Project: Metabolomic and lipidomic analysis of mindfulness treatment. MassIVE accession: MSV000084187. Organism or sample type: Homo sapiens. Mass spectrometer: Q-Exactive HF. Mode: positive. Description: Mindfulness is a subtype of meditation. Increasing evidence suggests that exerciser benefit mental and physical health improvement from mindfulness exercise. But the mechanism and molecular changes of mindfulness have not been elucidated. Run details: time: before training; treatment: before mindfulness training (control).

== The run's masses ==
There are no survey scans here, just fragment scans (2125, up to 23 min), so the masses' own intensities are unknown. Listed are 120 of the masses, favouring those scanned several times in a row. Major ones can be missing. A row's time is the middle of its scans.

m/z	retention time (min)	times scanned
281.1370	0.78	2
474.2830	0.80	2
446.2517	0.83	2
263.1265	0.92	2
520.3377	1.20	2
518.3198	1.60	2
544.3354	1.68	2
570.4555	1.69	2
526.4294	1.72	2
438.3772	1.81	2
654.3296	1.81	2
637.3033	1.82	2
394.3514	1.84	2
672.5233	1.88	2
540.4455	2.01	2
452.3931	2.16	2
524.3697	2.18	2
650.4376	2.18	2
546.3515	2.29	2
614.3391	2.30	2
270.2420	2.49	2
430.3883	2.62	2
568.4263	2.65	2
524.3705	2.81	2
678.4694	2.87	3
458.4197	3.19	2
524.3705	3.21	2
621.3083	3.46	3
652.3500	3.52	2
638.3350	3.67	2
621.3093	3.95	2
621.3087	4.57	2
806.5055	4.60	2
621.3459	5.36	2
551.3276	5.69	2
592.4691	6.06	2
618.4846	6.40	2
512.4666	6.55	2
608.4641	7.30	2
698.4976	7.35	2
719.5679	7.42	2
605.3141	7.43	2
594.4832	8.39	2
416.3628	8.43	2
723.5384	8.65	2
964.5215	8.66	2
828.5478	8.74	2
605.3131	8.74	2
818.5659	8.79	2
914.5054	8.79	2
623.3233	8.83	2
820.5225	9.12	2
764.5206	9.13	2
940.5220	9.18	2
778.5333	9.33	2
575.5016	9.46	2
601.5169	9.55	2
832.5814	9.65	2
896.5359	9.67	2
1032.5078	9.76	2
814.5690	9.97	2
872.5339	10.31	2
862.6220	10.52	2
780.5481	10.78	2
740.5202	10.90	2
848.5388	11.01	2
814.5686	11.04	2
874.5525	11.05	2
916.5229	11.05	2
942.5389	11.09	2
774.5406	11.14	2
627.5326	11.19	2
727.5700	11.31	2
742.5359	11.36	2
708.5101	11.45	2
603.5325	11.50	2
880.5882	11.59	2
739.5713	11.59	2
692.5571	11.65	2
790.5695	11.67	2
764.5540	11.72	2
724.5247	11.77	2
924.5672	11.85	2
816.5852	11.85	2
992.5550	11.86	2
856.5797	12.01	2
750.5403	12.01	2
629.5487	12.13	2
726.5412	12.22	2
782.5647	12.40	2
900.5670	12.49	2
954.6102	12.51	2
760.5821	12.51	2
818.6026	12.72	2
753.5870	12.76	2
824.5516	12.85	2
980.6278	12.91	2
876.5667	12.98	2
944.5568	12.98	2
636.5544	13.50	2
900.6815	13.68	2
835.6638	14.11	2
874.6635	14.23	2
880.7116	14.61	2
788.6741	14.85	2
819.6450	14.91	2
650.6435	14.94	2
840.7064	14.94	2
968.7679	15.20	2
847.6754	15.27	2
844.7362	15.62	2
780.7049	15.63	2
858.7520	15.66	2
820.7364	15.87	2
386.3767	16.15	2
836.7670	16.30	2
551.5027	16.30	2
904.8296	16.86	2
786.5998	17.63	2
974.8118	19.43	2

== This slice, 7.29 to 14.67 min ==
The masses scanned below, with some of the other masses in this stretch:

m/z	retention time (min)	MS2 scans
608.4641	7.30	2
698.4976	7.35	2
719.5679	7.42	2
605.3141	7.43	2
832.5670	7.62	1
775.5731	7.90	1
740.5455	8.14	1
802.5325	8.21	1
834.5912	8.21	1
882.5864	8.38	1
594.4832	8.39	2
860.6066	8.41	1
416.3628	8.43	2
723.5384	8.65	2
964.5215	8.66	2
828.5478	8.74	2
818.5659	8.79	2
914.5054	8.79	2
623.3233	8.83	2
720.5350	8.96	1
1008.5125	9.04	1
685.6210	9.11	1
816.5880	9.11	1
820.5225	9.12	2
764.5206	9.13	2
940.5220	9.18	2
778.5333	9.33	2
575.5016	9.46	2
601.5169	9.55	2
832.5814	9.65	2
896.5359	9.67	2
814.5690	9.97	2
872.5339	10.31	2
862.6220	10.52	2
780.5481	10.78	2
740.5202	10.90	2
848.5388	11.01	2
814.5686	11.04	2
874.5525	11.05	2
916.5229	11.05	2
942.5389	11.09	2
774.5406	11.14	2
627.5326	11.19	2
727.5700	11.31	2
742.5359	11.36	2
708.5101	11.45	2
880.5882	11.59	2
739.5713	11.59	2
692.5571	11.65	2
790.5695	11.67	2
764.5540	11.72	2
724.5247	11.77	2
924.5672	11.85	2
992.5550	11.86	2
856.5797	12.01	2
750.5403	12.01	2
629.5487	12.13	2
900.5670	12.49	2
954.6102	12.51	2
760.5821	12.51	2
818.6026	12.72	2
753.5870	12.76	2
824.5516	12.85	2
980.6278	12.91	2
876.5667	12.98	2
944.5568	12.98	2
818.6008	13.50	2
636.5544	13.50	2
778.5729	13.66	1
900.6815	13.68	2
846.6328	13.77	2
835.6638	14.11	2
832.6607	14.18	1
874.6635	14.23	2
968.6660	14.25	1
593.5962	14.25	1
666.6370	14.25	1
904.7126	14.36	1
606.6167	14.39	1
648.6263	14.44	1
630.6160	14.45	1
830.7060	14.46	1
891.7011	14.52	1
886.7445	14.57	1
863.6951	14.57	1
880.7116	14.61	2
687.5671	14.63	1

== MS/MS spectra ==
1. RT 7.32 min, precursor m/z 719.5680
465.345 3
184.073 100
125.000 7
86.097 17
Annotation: C39H80N2O7P+; most likely C39H79N2O7P as [M+H]+. No structure assigned. (p = 0.86)

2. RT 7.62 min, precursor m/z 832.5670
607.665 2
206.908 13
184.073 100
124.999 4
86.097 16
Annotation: Tentative composition C44H83NO11P+. (p = 0.72) Class: Glycerophospholipids.

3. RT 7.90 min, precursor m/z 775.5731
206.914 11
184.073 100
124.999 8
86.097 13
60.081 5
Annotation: Assigned product ions: 184.073 C5H15NO4P+, 124.999 C2H6O4P+, 86.097 C5H12N+, 60.081 C3H10N+. C45H80N2O6P+; most likely C45H79N2O6P as [M+H]+. No structure assigned. (p = 0.86)

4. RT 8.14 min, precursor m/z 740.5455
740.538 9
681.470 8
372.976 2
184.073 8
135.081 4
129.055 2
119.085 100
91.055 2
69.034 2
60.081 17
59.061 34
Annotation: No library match. No formula scored well. Small ions: 119.085 C9H11+, 60.081 C3H10N+, 59.061 C2H7N2+.

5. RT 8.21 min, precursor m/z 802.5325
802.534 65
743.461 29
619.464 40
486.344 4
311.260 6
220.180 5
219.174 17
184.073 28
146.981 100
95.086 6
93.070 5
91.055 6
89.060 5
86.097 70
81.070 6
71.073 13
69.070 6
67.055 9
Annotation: Composition C44H78NNaO8P+; not identified further. (p = 0.97)

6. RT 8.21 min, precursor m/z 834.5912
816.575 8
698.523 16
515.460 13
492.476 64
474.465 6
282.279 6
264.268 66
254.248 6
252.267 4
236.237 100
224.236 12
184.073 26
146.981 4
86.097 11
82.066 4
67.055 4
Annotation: Composition C44H84NO13+; not identified further.

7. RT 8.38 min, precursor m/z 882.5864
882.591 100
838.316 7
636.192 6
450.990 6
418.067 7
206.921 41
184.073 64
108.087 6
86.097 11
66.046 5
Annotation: Tentative composition C48H85NO11P+. This scan alone may not settle the call. (p = 0.63).
Structure candidates for C48H84NO11P [M+H]+, most likely first:
  PC(PGF2alpha/20:3(5Z,8Z,11Z)), CCCCCCCCC=CCC=CCC=CCCCC(=O)OC(COC(=O)CCCC=CCC1C(O)CC(O)C1C=CC(O)CCCCC)COP(=O)([O-])OCC[N+](C)(C)C, p=9%
  not listed, p=91%

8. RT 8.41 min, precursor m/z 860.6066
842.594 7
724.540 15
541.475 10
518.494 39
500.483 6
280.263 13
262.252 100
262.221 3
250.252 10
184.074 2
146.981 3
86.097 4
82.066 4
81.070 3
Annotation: Assigned product ions: 518.494 C34H64NO2+, 262.252 C18H32N+. A weak lead: Hex2Cer 34:2;O2, C46H85NO13, [M+H]+. (p = 0.74)

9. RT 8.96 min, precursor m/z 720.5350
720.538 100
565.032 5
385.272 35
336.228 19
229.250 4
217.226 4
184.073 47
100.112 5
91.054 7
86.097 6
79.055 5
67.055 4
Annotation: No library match. Formula candidates: C40H75NNaO8+ 0.14. Small ions: 91.054 C7H7+, 86.097 C5H12N+, 79.055 C6H7+, 67.055 C5H7+.

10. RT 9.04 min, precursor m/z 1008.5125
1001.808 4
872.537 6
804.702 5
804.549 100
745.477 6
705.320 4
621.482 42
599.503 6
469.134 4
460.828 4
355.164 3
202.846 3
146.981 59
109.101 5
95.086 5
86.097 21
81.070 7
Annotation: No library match. No formula scored well. Small ions: 95.086 C7H11+, 86.097 C5H12N+, 81.070 C6H9+. Possible markers: 86.097 (leucine or isoleucine immonium).

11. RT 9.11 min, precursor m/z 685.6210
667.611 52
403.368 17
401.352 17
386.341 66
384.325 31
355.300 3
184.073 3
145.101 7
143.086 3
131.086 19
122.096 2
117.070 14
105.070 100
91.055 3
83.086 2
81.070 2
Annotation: C44H81N2O3+; most likely C44H80N2O3 as [M+H]+. No structure assigned. (p = 0.82)

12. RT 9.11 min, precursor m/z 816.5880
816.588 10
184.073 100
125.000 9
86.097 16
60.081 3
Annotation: Tentative composition C46H84NNaO7P+. (p = 0.57) Class: Glycerophospholipids.

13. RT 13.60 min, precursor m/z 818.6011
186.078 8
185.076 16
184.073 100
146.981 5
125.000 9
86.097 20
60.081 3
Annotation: Fragments: 184.073 C5H15NO4P+, 125.000 C2H6O4P+, 86.097 C5H12N+. C48H85NO7P+; most likely C48H84NO7P as [M+H]+. No structure assigned. (p = 0.89) Class: Glycerophospholipids.

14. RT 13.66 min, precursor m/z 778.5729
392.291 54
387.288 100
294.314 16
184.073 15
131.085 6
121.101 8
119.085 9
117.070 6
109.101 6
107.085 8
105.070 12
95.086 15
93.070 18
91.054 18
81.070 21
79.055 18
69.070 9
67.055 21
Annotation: Assigned ions: 93.070 C7H9+, 81.070 C6H9+, 67.055 C5H7+. Composition C45H81NO7P+; not identified further.

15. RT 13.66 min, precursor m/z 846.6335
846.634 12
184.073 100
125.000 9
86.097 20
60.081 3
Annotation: Tentative composition C48H90NNaO7P+. (p = 0.89) Class: Glycerophospholipids. Another ion of the same compound would help confirm this.

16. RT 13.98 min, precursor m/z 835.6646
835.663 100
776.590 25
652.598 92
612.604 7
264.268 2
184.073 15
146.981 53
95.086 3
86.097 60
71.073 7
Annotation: Composition C47H93N2NaO6P+; not identified further. (p = 1.00) Class: Sphingolipids.

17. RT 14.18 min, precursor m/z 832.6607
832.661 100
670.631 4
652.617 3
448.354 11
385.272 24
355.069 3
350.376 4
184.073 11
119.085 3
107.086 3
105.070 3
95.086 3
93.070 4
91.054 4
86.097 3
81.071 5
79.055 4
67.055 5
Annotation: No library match. No formula scored well. Small ions: 93.070 C7H9+, 91.054 C7H7+, 81.071 C6H9+, 79.055 C6H7+, 67.055 C5H7+. Possible markers: 91.054 (benzyl or tropylium).

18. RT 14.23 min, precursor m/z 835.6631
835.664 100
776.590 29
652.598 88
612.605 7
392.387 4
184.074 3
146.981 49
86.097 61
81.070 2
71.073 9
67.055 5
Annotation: Assigned ions: 612.605 C40H79NNaO+, 146.981 C2H5NaO4P+, 86.097 C5H12N+. Composition C47H93N2NaO6P+; not identified further.

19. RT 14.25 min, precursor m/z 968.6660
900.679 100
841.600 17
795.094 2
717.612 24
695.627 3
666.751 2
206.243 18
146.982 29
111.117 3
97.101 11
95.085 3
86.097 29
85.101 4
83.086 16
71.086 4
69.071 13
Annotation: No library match. No formula scored well. Small ions: 97.101 C7H13+, 86.097 C5H12N+, 83.086 C6H11+, 69.071 C5H9+. Possible markers: 86.097 (leucine or isoleucine immonium).

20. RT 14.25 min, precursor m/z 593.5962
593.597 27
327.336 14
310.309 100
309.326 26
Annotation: Composition C38H77N2O2+; not identified further.

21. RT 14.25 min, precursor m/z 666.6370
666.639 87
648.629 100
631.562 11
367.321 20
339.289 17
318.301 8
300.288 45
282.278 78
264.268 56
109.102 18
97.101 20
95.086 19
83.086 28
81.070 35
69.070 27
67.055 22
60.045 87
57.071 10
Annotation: A weak lead: Cer 42:1;O3, C42H83NO4, [M+H]+. (p = 0.53)

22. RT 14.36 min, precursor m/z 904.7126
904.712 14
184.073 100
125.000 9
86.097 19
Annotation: C54H99NO7P+; most likely C54H98NO7P as [M+H]+. No structure assigned. (p = 0.88)

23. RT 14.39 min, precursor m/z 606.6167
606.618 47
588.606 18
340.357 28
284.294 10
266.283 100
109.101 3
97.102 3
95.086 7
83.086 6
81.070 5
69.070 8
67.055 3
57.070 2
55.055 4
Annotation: Composition C40H80NO2+; not identified further.

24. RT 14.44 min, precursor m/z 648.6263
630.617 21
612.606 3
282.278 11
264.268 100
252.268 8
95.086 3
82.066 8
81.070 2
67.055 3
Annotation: ceramide; Cer 18:1;O2/24:1; C42H81NO3; [M+H]+. Double-bond positions are not determined.

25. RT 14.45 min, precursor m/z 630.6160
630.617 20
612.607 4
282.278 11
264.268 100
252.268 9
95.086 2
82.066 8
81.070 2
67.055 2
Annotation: Elutes with scan 24, and together they fit one molecule, C42H81NO3, as [M+H]+ there and [M+H-H2O]+ here. So this ion is probably C42H80NO2+.

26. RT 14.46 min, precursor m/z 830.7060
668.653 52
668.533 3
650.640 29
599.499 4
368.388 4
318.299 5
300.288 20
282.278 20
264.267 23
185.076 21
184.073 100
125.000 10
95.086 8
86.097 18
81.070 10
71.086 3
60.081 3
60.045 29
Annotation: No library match. No formula scored well. Small ions: 95.086 C7H11+, 86.097 C5H12N+, 81.070 C6H9+, 60.045 C2H6NO+.

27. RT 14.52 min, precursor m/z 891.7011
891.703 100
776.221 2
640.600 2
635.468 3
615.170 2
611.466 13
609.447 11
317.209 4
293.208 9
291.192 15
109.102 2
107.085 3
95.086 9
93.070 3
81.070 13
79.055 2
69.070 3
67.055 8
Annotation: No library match. No formula scored well. Small ions: 95.086 C7H11+, 93.070 C7H9+, 81.070 C6H9+, 69.070 C5H9+, 67.055 C5H7+.

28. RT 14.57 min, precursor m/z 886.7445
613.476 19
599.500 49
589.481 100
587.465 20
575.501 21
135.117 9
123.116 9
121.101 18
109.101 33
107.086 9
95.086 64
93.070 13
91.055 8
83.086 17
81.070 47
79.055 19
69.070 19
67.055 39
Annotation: Fragment formulas: 589.481 C37H65O5+, 95.086 C7H11+, 81.070 C6H9+. Tentative composition C55H100NO7+.

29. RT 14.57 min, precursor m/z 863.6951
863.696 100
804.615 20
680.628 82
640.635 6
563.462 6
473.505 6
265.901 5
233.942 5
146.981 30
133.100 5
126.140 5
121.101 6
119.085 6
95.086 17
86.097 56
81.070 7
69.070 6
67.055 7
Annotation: C49H97N2NaO6P+; most likely C49H97N2O6P as [M+Na]+. No structure assigned. (p = 0.89) Class: Sphingolipids.

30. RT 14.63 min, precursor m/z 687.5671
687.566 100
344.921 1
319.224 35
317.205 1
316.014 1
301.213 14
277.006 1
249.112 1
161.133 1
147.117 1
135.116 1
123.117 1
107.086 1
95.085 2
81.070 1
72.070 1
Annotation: C45H76NaO3+; most likely C45H76O3 as [M+Na]+. No structure assigned. (p = 0.72) Class: Steroids and steroid derivatives.

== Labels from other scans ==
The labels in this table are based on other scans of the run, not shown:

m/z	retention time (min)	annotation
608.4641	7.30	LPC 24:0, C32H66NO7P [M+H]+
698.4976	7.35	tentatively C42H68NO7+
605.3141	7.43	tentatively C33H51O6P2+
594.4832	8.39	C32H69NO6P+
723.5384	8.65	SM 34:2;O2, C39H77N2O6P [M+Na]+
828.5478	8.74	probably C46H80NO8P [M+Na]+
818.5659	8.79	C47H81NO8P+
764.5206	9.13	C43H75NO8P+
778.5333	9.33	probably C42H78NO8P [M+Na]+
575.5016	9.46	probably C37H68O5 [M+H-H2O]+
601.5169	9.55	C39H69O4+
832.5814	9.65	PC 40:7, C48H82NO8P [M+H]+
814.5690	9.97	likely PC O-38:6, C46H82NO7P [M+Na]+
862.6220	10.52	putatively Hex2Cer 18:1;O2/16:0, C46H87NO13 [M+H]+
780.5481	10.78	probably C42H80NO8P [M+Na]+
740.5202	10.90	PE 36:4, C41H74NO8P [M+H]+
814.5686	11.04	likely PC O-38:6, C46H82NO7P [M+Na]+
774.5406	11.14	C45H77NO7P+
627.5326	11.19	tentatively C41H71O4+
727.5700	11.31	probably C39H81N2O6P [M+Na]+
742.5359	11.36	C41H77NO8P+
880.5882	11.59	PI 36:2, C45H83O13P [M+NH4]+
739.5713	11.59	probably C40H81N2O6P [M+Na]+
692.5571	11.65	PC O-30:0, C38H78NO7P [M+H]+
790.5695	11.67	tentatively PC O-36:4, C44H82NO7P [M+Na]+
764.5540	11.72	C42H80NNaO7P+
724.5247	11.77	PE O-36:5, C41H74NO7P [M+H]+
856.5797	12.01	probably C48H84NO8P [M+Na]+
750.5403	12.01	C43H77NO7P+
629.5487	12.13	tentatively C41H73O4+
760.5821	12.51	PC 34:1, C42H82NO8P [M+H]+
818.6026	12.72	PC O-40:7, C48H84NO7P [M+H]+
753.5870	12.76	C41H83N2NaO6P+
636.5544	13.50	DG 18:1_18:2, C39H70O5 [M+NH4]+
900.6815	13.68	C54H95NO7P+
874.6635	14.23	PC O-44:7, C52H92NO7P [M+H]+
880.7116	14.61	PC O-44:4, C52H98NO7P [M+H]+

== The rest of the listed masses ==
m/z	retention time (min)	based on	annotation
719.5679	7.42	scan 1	probably C39H79N2O7P [M+H]+
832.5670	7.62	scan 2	tentatively C44H83NO11P+
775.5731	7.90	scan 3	probably C45H79N2O6P [M+H]+
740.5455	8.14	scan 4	unassigned
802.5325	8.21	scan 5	C44H78NNaO8P+
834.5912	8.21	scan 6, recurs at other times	probably C44H84NO13+ (perhaps background, or a peak's tail)
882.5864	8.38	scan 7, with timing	tentatively C48H85NO11P+, though it may just be [M+Na]+ of the molecule that gives 860.6066 (tentatively Hex2Cer 34:2;O2)
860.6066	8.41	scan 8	tentatively Hex2Cer 34:2;O2, C46H85NO13 [M+H]+
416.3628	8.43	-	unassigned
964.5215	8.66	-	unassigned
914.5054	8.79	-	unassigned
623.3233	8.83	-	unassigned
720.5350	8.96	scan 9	unassigned
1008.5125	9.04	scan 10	unassigned
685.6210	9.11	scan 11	probably C44H80N2O3 [M+H]+
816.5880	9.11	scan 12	tentatively C46H84NNaO7P+
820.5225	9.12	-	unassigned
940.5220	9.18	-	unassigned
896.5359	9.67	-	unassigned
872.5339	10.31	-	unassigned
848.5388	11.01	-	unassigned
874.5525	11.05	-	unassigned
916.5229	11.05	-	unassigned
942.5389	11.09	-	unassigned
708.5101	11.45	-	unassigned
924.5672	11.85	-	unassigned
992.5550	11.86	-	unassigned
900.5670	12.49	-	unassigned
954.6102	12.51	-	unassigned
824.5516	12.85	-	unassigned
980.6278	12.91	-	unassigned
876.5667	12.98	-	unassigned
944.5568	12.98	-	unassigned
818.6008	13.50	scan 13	probably C48H84NO7P [M+H]+
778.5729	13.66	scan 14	probably C45H81NO7P+
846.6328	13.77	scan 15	tentatively C48H90NNaO7P+
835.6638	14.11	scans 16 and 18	C47H93N2NaO6P+
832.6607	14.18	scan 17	unassigned
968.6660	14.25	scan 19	unassigned
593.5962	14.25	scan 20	probably C38H77N2O2+
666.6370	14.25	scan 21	tentatively Cer 42:1;O3, C42H83NO4 [M+H]+
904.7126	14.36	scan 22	probably C54H98NO7P [M+H]+
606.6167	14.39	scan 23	probably C40H80NO2+
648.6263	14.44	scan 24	Cer 18:1;O2/24:1, C42H81NO3 [M+H]+
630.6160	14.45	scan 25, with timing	probably [M+H-H2O]+ of the molecule that gives 648.6263 (Cer 18:1;O2/24:1)
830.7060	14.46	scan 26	unassigned
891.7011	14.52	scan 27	unassigned
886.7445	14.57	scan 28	tentatively C55H100NO7+
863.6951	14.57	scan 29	probably C49H97N2O6P [M+Na]+
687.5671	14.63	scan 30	probably C45H76O3 [M+Na]+

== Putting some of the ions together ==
- At 14.44 min, 2 masses probably come from one molecule, Cer 18:1;O2/24:1 (C42H81NO3): 648.6263 [M+H]+ and 630.6160 [M+H-H2O]+.